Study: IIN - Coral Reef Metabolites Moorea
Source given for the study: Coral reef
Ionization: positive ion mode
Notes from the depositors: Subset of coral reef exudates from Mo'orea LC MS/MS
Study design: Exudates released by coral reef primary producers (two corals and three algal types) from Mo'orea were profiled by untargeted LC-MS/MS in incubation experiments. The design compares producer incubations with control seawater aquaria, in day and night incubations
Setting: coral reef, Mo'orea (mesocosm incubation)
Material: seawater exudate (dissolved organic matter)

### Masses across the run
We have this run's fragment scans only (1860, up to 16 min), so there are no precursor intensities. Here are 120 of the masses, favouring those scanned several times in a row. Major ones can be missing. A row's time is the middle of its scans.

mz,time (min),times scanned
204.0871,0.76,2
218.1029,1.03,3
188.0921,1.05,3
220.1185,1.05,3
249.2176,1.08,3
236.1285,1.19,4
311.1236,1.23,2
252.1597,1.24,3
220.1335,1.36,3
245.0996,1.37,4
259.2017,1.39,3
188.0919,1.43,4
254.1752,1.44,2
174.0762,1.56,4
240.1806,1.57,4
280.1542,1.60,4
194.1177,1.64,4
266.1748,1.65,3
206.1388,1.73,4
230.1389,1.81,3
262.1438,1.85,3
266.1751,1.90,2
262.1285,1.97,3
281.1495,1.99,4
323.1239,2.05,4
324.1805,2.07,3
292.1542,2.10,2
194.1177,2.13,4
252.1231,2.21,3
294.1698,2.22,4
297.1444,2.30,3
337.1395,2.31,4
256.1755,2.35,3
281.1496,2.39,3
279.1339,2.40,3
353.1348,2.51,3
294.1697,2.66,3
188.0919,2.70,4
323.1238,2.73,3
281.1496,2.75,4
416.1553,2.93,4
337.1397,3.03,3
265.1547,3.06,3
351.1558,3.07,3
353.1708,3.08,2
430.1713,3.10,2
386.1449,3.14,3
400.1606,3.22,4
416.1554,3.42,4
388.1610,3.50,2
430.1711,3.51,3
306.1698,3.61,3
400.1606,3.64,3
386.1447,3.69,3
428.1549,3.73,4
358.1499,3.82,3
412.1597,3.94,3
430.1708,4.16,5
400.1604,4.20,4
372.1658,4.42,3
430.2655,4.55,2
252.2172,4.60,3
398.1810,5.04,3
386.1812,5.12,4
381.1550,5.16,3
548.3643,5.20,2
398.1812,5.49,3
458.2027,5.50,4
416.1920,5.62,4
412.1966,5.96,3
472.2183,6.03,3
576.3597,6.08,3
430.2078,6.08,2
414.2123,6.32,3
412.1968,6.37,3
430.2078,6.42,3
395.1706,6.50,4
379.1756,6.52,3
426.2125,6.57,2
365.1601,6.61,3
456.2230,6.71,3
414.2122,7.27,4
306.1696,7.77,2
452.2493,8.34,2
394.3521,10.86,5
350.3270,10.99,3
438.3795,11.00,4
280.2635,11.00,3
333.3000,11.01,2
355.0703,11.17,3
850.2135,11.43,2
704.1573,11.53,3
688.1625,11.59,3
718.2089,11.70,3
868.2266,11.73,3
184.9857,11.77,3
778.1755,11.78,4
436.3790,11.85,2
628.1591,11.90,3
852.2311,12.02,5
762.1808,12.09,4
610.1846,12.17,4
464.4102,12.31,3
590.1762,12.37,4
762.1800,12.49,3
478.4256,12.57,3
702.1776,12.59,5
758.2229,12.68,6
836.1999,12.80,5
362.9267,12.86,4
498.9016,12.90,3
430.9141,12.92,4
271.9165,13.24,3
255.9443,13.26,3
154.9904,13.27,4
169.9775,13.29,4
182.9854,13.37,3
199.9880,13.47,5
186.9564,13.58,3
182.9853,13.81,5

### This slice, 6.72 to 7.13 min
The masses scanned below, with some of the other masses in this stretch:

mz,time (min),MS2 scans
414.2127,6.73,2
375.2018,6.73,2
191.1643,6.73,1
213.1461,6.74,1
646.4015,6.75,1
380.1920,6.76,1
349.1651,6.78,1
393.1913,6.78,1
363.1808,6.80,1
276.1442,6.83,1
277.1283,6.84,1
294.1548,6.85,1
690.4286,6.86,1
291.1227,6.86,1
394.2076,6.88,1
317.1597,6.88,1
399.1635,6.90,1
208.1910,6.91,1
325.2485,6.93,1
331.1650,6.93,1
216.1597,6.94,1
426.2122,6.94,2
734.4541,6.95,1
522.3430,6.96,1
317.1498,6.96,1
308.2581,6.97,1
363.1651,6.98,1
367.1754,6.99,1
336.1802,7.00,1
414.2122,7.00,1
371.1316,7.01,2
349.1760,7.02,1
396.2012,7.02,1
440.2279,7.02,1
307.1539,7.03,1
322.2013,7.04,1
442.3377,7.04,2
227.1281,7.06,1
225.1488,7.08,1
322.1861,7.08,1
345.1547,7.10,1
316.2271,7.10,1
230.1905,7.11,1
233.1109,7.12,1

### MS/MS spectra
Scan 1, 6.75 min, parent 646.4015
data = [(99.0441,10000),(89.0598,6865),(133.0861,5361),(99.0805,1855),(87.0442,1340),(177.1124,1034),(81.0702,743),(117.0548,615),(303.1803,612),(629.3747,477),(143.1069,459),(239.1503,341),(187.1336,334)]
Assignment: C29H60NO14+; most likely C29H56O14 as [M+NH4]+. No structure assigned. Likely class: Carboxylic acids and derivatives.
Assigned peaks: m/z 629.3747 C29H57O14+; m/z 303.1803 C15H27O6+; m/z 177.1124 C8H17O4+; m/z 143.1069 C8H15O2+; m/z 133.0861 C6H13O3+; m/z 117.0548 C5H9O3+; m/z 99.0805 C6H11O+; m/z 99.0441 C5H7O2+; m/z 89.0598 C4H9O2+; m/z 87.0442 C4H7O2+; m/z 81.0702 C6H9+
Structure candidates for C29H56O14 [M+NH4]+, most likely first: C#CCOCCOCCOCCOCCOCCOCCOCCOCCOCCOCCOCCOCCOCCO: 0.21; something else: 0.79

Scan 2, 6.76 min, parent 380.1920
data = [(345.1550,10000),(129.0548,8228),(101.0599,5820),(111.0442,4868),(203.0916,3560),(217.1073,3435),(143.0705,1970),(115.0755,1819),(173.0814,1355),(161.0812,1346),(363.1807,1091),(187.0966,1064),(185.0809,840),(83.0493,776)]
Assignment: C16H30NO9+; most likely C16H26O9 as [M+NH4]+. No structure assigned. Likely class: Glycerolipids.
Assigned peaks: m/z 345.1550 C16H25O8+; m/z 217.1073 C10H17O5+; m/z 203.0916 C9H15O5+; m/z 187.0966 C9H15O4+; m/z 185.0809 C9H13O4+; m/z 173.0814 C8H13O4+; m/z 161.0812 C7H13O4+; m/z 143.0705 C7H11O3+; m/z 129.0548 C6H9O3+; m/z 115.0755 C6H11O2+; m/z 111.0442 C6H7O2+; m/z 101.0599 C5H9O2+; m/z 83.0493 C5H7O+

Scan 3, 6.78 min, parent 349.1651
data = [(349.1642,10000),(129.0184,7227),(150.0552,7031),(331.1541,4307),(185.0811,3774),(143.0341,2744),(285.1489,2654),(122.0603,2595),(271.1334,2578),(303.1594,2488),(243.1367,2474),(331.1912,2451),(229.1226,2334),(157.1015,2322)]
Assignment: Ion formula C19H25O6+; adduct and structure open.
Assigned peaks: m/z 349.1642 C19H25O6+ (precursor); m/z 331.1541 C19H23O5+; m/z 303.1594 C18H23O4+; m/z 285.1489 C18H21O3+; m/z 271.1334 C17H19O3+; m/z 229.1226 C15H17O2+; m/z 185.0811 C9H13O4+; m/z 157.1015 C12H13+; m/z 143.0341 C6H7O4+; m/z 129.0184 C5H5O4+

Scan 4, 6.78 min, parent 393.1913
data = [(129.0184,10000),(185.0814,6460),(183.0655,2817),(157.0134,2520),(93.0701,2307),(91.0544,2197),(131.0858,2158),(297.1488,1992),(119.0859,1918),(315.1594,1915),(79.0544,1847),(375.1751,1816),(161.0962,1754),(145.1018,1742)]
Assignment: Formula candidates: C21H29O7+, score 0.80. If right, neutral C21H28O7, [M+H]+. If C21H29O7+: assigned ions: 315.1594 C19H23O4+, 297.1488 C19H21O3+, 185.0814 C9H13O4+, 183.0655 C9H11O4+, 161.0962 C11H13O+, 157.0134 C6H5O5+, 145.1018 C11H13+, 131.0858 C10H11+, 129.0184 C5H5O4+, 119.0859 C9H11+, 93.0701 C7H9+, 91.0544 C7H7+, 79.0544 C6H7+. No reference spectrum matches.

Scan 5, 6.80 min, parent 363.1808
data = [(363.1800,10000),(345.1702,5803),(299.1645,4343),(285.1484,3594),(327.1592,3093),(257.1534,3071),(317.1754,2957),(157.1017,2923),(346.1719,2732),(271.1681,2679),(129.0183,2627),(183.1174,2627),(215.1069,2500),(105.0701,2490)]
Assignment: Ion formula C20H27O6+; adduct and structure open.
Assigned peaks: m/z 363.1800 C20H27O6+ (precursor); m/z 345.1702 C20H25O5+; m/z 327.1592 C20H23O4+; m/z 317.1754 C19H25O4+; m/z 299.1645 C19H23O3+; m/z 285.1484 C18H21O3+; m/z 257.1534 C17H21O2+; m/z 215.1069 C14H15O2+; m/z 183.1174 C14H15+; m/z 157.1017 C12H13+; m/z 129.0183 C5H5O4+; m/z 105.0701 C8H9+

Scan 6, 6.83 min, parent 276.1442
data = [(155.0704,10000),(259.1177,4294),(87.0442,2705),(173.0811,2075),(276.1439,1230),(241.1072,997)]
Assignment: Ion formula C12H22NO6+; adduct and structure open.
Assigned peaks: m/z 276.1439 C12H22NO6+ (precursor); m/z 259.1177 C12H19O6+; m/z 241.1072 C12H17O5+; m/z 173.0811 C8H13O4+; m/z 155.0704 C8H11O3+; m/z 87.0442 C4H7O2+

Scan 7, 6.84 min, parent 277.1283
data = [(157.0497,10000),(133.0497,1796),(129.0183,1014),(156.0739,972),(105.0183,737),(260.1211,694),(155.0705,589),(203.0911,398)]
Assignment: Putatively Triethyl citrate (C12H20O7, [M+H]+): C(=O)(CC(O)(CC(=O)OCC)C(=O)OCC)OCC. (Carboxylic acids and derivatives).
Assigned peaks: m/z 203.0911 C9H15O5+; m/z 157.0497 C7H9O4+; m/z 133.0497 C5H9O4+; m/z 129.0183 C5H5O4+; m/z 105.0183 C3H5O4+

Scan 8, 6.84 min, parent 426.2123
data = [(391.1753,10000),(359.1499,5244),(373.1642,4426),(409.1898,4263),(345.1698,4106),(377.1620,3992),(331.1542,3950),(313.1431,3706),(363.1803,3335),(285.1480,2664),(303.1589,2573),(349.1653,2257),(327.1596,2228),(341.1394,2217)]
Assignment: C21H32NO8+; most likely C21H28O8 as [M+NH4]+. No structure assigned.
Assigned peaks: m/z 391.1753 C21H27O7+; m/z 373.1642 C21H25O6+; m/z 363.1803 C20H27O6+; m/z 359.1499 C20H23O6+; m/z 349.1653 C19H25O6+; m/z 345.1698 C20H25O5+; m/z 341.1394 C20H21O5+; m/z 331.1542 C19H23O5+; m/z 327.1596 C20H23O4+; m/z 313.1431 C19H21O4+; m/z 303.1589 C18H23O4+; m/z 285.1480 C18H21O3+

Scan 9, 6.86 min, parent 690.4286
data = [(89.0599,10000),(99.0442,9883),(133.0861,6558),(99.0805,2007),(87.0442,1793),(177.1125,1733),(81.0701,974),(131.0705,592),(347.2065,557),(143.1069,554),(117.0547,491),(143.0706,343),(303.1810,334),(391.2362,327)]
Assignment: C31H64NO15+; most likely C31H60O15 as [M+NH4]+. No structure assigned. Likely class: Organooxygen compounds.
Assigned peaks: m/z 347.2065 C17H31O7+; m/z 177.1125 C8H17O4+; m/z 143.1069 C8H15O2+; m/z 133.0861 C6H13O3+; m/z 131.0705 C6H11O3+; m/z 117.0547 C5H9O3+; m/z 99.0805 C6H11O+; m/z 99.0442 C5H7O2+; m/z 89.0599 C4H9O2+; m/z 87.0442 C4H7O2+; m/z 81.0701 C6H9+
Structure candidates for C31H60O15 [M+NH4]+, most likely first: C#CCOCCOCCOCCOCCOCCOCCOCCOCCOCCOCCOCCOCCOCCOCCO: 0.19; C=CC(=O)OCCOCCOCCOCCOCCOCCOCCOCCOCCOCCOCCOCCOCCOCC: 0.06; something else: 0.75

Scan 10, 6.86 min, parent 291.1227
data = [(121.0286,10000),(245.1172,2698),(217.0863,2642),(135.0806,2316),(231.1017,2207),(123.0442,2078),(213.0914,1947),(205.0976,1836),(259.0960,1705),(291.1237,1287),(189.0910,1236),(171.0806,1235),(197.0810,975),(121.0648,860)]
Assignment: Ion formula C16H19O5+; adduct and structure open.
Assigned peaks: m/z 291.1237 C16H19O5+ (precursor); m/z 259.0960 C15H15O4+; m/z 245.1172 C15H17O3+; m/z 231.1017 C14H15O3+; m/z 217.0863 C13H13O3+; m/z 213.0914 C14H13O2+; m/z 197.0810 C10H13O4+; m/z 189.0910 C12H13O2+; m/z 171.0806 C12H11O+; m/z 135.0806 C9H11O+; m/z 123.0442 C7H7O2+; m/z 121.0648 C8H9O+; m/z 121.0286 C7H5O2+

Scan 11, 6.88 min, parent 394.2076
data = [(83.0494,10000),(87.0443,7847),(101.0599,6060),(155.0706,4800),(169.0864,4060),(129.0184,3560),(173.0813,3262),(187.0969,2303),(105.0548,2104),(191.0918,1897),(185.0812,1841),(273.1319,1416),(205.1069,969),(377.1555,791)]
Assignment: C17H32NO9+; most likely C17H28O9 as [M+NH4]+. No structure assigned. Likely class: Carboxylic acids and derivatives.
Assigned peaks: m/z 205.1069 C9H17O5+; m/z 191.0918 C8H15O5+; m/z 187.0969 C9H15O4+; m/z 185.0812 C9H13O4+; m/z 173.0813 C8H13O4+; m/z 169.0864 C9H13O3+; m/z 155.0706 C8H11O3+; m/z 129.0184 C5H5O4+; m/z 105.0548 C4H9O3+; m/z 101.0599 C5H9O2+; m/z 87.0443 C4H7O2+; m/z 83.0494 C5H7O+
Structure candidates for C17H28O9 [M+NH4]+, most likely first: CCC(O)CC(=O)OC(C)CC(=O)OC(C)CC(=O)OC(C)CC(=O)O (in silico): 0.09; COC(=O)CC(C)OC(=O)CC(C)OC(=O)CC(C)OC(=O)CC(C)O (in silico): 0.03; something else: 0.88

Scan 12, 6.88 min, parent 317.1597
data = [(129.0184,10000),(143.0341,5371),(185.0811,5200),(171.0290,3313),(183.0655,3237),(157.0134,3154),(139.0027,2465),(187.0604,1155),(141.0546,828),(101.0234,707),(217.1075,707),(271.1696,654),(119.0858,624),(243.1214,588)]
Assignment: Ion formula C15H25O7+; adduct and structure open.
Assigned peaks: m/z 217.1075 C10H17O5+; m/z 187.0604 C8H11O5+; m/z 185.0811 C9H13O4+; m/z 183.0655 C9H11O4+; m/z 171.0290 C7H7O5+; m/z 157.0134 C6H5O5+; m/z 143.0341 C6H7O4+; m/z 141.0546 C7H9O3+; m/z 129.0184 C5H5O4+; m/z 119.0858 C9H11+; m/z 101.0234 C4H5O3+

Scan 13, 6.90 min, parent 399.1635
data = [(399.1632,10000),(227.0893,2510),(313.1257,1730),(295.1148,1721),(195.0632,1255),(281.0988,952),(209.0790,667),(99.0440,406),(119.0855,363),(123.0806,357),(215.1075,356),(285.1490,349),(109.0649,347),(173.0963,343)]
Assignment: Elutes with scan 11, and the two masses fit one molecule, C17H28O9, as [M+NH4]+ there and [M+Na]+ here. So this ion is probably C17H28NaO9+.
Assigned peaks: m/z 399.1632 C17H28NaO9+ (precursor); m/z 313.1257 C13H22NaO7+; m/z 295.1148 C13H20NaO6+; m/z 281.0988 C12H18NaO6+; m/z 227.0893 C9H16NaO5+; m/z 215.1075 C14H15O2+; m/z 209.0790 C9H14NaO4+; m/z 195.0632 C8H12NaO4+; m/z 173.0963 C12H13O+; m/z 123.0806 C8H11O+; m/z 119.0855 C9H11+; m/z 109.0649 C7H9O+; m/z 99.0440 C5H7O2+
Structure candidates for C17H28O9 [M+Na]+, most likely first: COC(=O)CC(C)OC(=O)CC(C)OC(=O)CC(C)OC(=O)CC(C)O (in silico): 0.10; something else: 0.90

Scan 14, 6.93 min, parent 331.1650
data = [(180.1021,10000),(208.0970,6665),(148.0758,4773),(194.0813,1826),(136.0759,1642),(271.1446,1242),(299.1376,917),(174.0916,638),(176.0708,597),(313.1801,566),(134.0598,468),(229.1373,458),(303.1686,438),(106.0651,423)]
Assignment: Ion formula C18H23N2O4+; adduct and structure open.
Assigned peaks: m/z 271.1446 C16H19N2O2+; m/z 208.0970 C11H14NO3+; m/z 194.0813 C10H12NO3+; m/z 180.1021 C10H14NO2+; m/z 176.0708 C10H10NO2+; m/z 174.0916 C11H12NO+; m/z 148.0758 C9H10NO+; m/z 136.0759 C8H10NO+; m/z 134.0598 C8H8NO+; m/z 106.0651 C7H8N+

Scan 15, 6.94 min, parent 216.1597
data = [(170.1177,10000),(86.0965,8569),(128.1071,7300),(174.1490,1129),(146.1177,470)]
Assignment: Ethyl 3-(N-butylacetamido)propionate, CCCCN(CCC(=O)OCC)C(C)=O; C11H21NO3, [M+H]+. No standard was run. Likely class: Carboxylic acids and derivatives.
Assigned peaks: m/z 174.1490 C9H20NO2+; m/z 170.1177 C9H16NO2+; m/z 146.1177 C7H16NO2+; m/z 128.1071 C7H14NO+; m/z 86.0965 C5H12N+
Structure candidates for C11H21NO3 [M+H]+, most likely first: Ethyl 3-(N-butylacetamido)propionate, CCCCN(CCC(=O)OCC)C(C)=O: 0.96; something else: 0.04

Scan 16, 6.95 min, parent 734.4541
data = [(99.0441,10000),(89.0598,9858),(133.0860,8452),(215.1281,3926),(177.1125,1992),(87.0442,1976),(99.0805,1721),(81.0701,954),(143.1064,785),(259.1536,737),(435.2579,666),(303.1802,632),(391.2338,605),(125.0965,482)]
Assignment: C33H68NO16+; most likely C33H64O16 as [M+NH4]+. No structure assigned.
Assigned peaks: m/z 391.2338 C19H35O8+; m/z 303.1802 C15H27O6+; m/z 259.1536 C13H23O5+; m/z 215.1281 C11H19O4+; m/z 177.1125 C8H17O4+; m/z 143.1064 C8H15O2+; m/z 133.0860 C6H13O3+; m/z 125.0965 C8H13O+; m/z 99.0805 C6H11O+; m/z 99.0441 C5H7O2+; m/z 89.0598 C4H9O2+; m/z 87.0442 C4H7O2+; m/z 81.0701 C6H9+

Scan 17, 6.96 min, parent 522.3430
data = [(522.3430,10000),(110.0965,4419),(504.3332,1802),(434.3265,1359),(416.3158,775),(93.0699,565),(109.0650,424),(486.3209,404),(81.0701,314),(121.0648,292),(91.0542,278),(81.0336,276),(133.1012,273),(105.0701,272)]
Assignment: Ion formula C29H48NO7+; adduct and structure open.
Assigned peaks: m/z 522.3430 C29H48NO7+ (precursor); m/z 504.3332 C29H46NO6+; m/z 486.3209 C29H44NO5+; m/z 434.3265 C26H44NO4+; m/z 416.3158 C26H42NO3+; m/z 133.1012 C10H13+; m/z 121.0648 C8H9O+; m/z 110.0965 C7H12N+; m/z 109.0650 C7H9O+; m/z 105.0701 C8H9+; m/z 93.0699 C7H9+; m/z 91.0542 C7H7+; m/z 81.0701 C6H9+; m/z 81.0336 C5H5O+

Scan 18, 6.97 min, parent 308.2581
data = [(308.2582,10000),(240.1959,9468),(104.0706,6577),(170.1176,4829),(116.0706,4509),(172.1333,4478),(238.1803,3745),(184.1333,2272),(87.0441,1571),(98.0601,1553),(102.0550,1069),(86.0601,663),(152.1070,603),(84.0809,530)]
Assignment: Ion formula C19H34NO2+; adduct and structure open.
Assigned peaks: m/z 308.2582 C19H34NO2+ (precursor); m/z 240.1959 C14H26NO2+; m/z 238.1803 C14H24NO2+; m/z 184.1333 C10H18NO2+; m/z 172.1333 C9H18NO2+; m/z 170.1176 C9H16NO2+; m/z 152.1070 C9H14NO+; m/z 116.0706 C5H10NO2+; m/z 104.0706 C4H10NO2+; m/z 102.0550 C4H8NO2+; m/z 98.0601 C5H8NO+; m/z 87.0441 C4H7O2+; m/z 86.0601 C4H8NO+; m/z 84.0809 C5H10N+

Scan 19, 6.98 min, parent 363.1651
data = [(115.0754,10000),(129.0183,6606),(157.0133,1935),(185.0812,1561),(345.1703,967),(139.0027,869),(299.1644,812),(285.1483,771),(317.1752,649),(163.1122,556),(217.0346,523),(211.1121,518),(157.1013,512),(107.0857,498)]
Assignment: C16H27O9+; most likely C16H26O9 as [M+H]+. No structure assigned. Likely class: Carboxylic acids and derivatives.
Assigned peaks: m/z 217.0346 C8H9O7+; m/z 211.1121 C15H15O+; m/z 185.0812 C9H13O4+; m/z 163.1122 C11H15O+; m/z 157.1013 C12H13+; m/z 157.0133 C6H5O5+; m/z 129.0183 C5H5O4+; m/z 115.0754 C6H11O2+; m/z 107.0857 C8H11+

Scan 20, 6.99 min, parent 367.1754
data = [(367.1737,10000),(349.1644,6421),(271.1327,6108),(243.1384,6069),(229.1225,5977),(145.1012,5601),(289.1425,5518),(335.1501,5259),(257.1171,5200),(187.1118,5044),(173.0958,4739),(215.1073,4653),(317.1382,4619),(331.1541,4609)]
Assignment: Ion formula C19H27O7+; adduct and structure open.
Assigned peaks: m/z 367.1737 C19H27O7+ (precursor); m/z 349.1644 C19H25O6+; m/z 335.1501 C18H23O6+; m/z 331.1541 C19H23O5+; m/z 317.1382 C18H21O5+; m/z 289.1425 C17H21O4+; m/z 271.1327 C17H19O3+; m/z 257.1171 C16H17O3+; m/z 243.1384 C16H19O2+; m/z 229.1225 C15H17O2+; m/z 215.1073 C14H15O2+; m/z 187.1118 C13H15O+; m/z 173.0958 C12H13O+; m/z 145.1012 C11H13+

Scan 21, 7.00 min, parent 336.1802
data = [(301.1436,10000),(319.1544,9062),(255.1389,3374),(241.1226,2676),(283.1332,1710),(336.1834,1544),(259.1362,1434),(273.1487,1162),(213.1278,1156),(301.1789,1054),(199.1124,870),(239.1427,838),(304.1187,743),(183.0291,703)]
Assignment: C18H26NO5+; most likely C18H22O5 as [M+NH4]+. No structure assigned.
Assigned peaks: m/z 336.1834 C18H26NO5+ (precursor); m/z 319.1544 C18H23O5+; m/z 301.1436 C18H21O4+; m/z 283.1332 C18H19O3+; m/z 273.1487 C17H21O3+; m/z 255.1389 C17H19O2+; m/z 241.1226 C16H17O2+; m/z 239.1427 C17H19O+; m/z 213.1278 C15H17O+; m/z 199.1124 C14H15O+; m/z 183.0291 C8H7O5+

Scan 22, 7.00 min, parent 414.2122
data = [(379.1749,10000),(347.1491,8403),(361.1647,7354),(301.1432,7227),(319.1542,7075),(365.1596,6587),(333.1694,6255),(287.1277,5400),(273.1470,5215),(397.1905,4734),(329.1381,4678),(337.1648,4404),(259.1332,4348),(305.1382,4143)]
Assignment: C20H32NO8+; most likely C20H28O8 as [M+NH4]+. No structure assigned.
Assigned peaks: m/z 379.1749 C20H27O7+; m/z 365.1596 C19H25O7+; m/z 361.1647 C20H25O6+; m/z 347.1491 C19H23O6+; m/z 337.1648 C18H25O6+; m/z 333.1694 C19H25O5+; m/z 329.1381 C19H21O5+; m/z 319.1542 C18H23O5+; m/z 305.1382 C17H21O5+; m/z 301.1432 C18H21O4+; m/z 287.1277 C17H19O4+

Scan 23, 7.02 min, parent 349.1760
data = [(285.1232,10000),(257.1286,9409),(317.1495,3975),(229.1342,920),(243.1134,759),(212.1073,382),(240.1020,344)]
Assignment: C18H25N2O5+; most likely C18H24N2O5 as [M+H]+. No structure assigned.
Assigned peaks: m/z 317.1495 C17H21N2O4+; m/z 285.1232 C16H17N2O3+; m/z 257.1286 C15H17N2O2+; m/z 243.1134 C14H15N2O2+; m/z 229.1342 C14H17N2O+

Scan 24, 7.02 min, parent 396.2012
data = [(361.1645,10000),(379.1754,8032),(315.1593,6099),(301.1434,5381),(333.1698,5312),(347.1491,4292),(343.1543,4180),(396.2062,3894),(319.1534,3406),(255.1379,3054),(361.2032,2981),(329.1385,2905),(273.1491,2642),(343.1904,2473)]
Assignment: C20H30NO7+; most likely C20H26O7 as [M+NH4]+. No structure assigned.
Assigned peaks: m/z 396.2062 C20H30NO7+ (precursor); m/z 379.1754 C20H27O7+; m/z 361.1645 C20H25O6+; m/z 347.1491 C19H23O6+; m/z 343.1543 C20H23O5+; m/z 333.1698 C19H25O5+; m/z 329.1385 C19H21O5+; m/z 319.1534 C18H23O5+; m/z 315.1593 C19H23O4+; m/z 301.1434 C18H21O4+; m/z 273.1491 C17H21O3+; m/z 255.1379 C17H19O2+

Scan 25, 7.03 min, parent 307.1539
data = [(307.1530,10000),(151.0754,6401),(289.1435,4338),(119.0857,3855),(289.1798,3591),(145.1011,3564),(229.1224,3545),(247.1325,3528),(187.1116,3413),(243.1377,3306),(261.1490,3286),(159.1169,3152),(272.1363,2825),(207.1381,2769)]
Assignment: Ion formula C17H23O5+; adduct and structure open.
Assigned peaks: m/z 307.1530 C17H23O5+ (precursor); m/z 289.1435 C17H21O4+; m/z 261.1490 C16H21O3+; m/z 247.1325 C15H19O3+; m/z 243.1377 C16H19O2+; m/z 229.1224 C15H17O2+; m/z 207.1381 C13H19O2+; m/z 187.1116 C13H15O+; m/z 159.1169 C12H15+; m/z 151.0754 C9H11O2+; m/z 145.1011 C11H13+; m/z 119.0857 C9H11+

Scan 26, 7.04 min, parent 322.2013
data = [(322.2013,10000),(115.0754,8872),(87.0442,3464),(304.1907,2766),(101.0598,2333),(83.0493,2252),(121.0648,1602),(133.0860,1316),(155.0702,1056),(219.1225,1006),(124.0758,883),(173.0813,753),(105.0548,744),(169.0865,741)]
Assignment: Ion formula C18H28NO4+; adduct and structure open.
Assigned peaks: m/z 322.2013 C18H28NO4+ (precursor); m/z 304.1907 C18H26NO3+; m/z 173.0813 C8H13O4+; m/z 169.0865 C9H13O3+; m/z 155.0702 C8H11O3+; m/z 124.0758 C7H10NO+; m/z 121.0648 C8H9O+; m/z 115.0754 C6H11O2+; m/z 105.0548 C4H9O3+; m/z 101.0598 C5H9O2+; m/z 87.0442 C4H7O2+; m/z 83.0493 C5H7O+

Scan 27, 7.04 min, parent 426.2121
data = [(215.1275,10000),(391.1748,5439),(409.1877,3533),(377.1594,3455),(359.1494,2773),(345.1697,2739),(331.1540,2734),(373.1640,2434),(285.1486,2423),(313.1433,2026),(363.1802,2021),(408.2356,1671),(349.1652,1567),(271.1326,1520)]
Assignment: C21H32NO8+; most likely C21H28O8 as [M+NH4]+. No structure assigned.
Assigned peaks: m/z 409.1877 C21H29O8+; m/z 391.1748 C21H27O7+; m/z 377.1594 C20H25O7+; m/z 373.1640 C21H25O6+; m/z 363.1802 C20H27O6+; m/z 359.1494 C20H23O6+; m/z 349.1652 C19H25O6+; m/z 345.1697 C20H25O5+; m/z 331.1540 C19H23O5+; m/z 313.1433 C19H21O4+; m/z 285.1486 C18H21O3+; m/z 215.1275 C11H19O4+

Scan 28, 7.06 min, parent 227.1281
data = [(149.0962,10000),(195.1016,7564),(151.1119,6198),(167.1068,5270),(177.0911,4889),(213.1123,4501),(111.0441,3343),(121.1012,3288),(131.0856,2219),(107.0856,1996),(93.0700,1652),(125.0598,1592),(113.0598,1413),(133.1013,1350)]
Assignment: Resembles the [M+H]+ spectrum of Methyl jasmonate (CCC=CCC1C(=O)CCC1CC(=O)OC, m/z 225.1485); the precursor differs by +O -CH2. Likely C12H18O4, observed as [M+H]+. The scaffold is a hypothesis.
Assigned peaks: m/z 195.1016 C11H15O3+; m/z 177.0911 C11H13O2+; m/z 167.1068 C10H15O2+; m/z 151.1119 C10H15O+; m/z 149.0962 C10H13O+; m/z 133.1013 C10H13+; m/z 131.0856 C10H11+; m/z 125.0598 C7H9O2+; m/z 121.1012 C9H13+; m/z 113.0598 C6H9O2+; m/z 111.0441 C6H7O2+; m/z 107.0856 C8H11+; m/z 93.0700 C7H9+

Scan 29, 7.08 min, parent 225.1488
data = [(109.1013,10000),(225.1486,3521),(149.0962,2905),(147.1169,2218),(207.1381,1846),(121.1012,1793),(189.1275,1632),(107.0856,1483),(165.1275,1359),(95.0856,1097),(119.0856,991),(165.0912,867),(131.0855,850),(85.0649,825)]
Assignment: C13H21O3+; most likely C13H20O3 as [M+H]+. No structure assigned.
Assigned peaks: m/z 225.1486 C13H21O3+ (precursor); m/z 207.1381 C13H19O2+; m/z 189.1275 C13H17O+; m/z 165.1275 C11H17O+; m/z 165.0912 C10H13O2+; m/z 149.0962 C10H13O+; m/z 147.1169 C11H15+; m/z 131.0855 C10H11+; m/z 121.1012 C9H13+; m/z 119.0856 C9H11+; m/z 109.1013 C8H13+; m/z 107.0856 C8H11+; m/z 95.0856 C7H11+; m/z 85.0649 C5H9O+

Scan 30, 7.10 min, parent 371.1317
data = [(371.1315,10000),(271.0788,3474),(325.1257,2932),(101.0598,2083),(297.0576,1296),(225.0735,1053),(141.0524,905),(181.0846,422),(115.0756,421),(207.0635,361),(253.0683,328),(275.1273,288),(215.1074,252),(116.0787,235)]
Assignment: C15H24NaO9+; most likely C15H24O9 as [M+Na]+. No structure assigned. Likely class: Carboxylic acids and derivatives.
Assigned peaks: m/z 371.1315 C15H24NaO9+ (precursor); m/z 325.1257 C14H22NaO7+; m/z 297.0576 C11H14NaO8+; m/z 271.0788 C10H16NaO7+; m/z 253.0683 C10H14NaO6+; m/z 225.0735 C9H14NaO5+; m/z 215.1074 C14H15O2+; m/z 207.0635 C9H12NaO4+; m/z 181.0846 C8H14NaO3+; m/z 141.0524 C5H10NaO3+; m/z 115.0756 C6H11O2+; m/z 101.0598 C5H9O2+

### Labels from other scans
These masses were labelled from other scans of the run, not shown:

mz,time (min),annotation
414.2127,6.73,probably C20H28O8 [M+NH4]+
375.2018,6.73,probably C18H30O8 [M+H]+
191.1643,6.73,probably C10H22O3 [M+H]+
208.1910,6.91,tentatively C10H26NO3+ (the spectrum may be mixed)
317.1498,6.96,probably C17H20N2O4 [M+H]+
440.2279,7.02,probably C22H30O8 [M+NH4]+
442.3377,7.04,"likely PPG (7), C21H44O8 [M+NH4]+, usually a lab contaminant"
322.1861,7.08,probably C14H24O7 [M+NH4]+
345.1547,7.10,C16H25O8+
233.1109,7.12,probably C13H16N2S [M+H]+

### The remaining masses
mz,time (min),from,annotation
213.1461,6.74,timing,probably [M+Na]+ of the molecule that gives 191.1643 (C10H22O3)
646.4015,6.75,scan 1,"probably C29H56O14 [M+NH4]+, in a PEG-type series, so probably a contaminant"
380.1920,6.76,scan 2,probably C16H26O9 [M+NH4]+
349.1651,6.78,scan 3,C19H25O6+
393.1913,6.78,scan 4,unknown
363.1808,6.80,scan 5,C20H27O6+
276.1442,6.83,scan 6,C12H22NO6+
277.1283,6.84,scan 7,"putatively Triethyl citrate, C12H20O7 [M+H]+, usually a lab contaminant"
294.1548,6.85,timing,"probably [M+NH4]+ of the molecule that gives 277.1283 (putatively Triethyl citrate), usually a lab contaminant"
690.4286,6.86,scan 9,"probably C31H60O15 [M+NH4]+, in a PEG-type series, so probably a contaminant"
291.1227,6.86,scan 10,C16H19O5+
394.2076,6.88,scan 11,probably C17H28O9 [M+NH4]+
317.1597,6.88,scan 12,C15H25O7+
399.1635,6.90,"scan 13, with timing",probably [M+Na]+ of the molecule that gives 394.2076 (C17H28O9)
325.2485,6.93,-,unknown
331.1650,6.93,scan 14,C18H23N2O4+
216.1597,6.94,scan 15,"Ethyl 3-(N-butylacetamido)propionate, C11H21NO3 [M+H]+"
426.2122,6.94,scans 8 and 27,probably C21H28O8 [M+NH4]+
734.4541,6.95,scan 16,"probably C33H64O16 [M+NH4]+, in a PEG-type series, so probably a contaminant"
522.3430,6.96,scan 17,C29H48NO7+
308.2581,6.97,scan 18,C19H34NO2+
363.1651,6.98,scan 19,probably C16H26O9 [M+H]+
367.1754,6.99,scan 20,C19H27O7+
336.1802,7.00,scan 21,probably C18H22O5 [M+NH4]+
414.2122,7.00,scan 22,probably C20H28O8 [M+NH4]+
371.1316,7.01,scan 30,probably C15H24O9 [M+Na]+
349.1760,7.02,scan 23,probably C18H24N2O5 [M+H]+
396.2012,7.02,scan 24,probably C20H26O7 [M+NH4]+
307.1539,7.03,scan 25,C17H23O5+
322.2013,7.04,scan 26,C18H28NO4+
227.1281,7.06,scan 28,probably C12H18O4 [M+H]+
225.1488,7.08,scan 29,probably C13H20O3 [M+H]+
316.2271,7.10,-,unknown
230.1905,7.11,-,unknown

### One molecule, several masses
- At 6.73 min, 2 masses probably come from one molecule, C10H22O3: 191.1643 [M+H]+ and 213.1461 [M+Na]+.
- At 6.84 min, 2 masses probably come from one molecule, putatively Triethyl citrate (C12H20O7), usually a lab contaminant: 277.1283 [M+H]+ and 294.1548 [M+NH4]+.
- At 6.88 min, 2 masses probably come from one molecule, C17H28O9: 394.2076 [M+NH4]+ and 399.1635 [M+Na]+.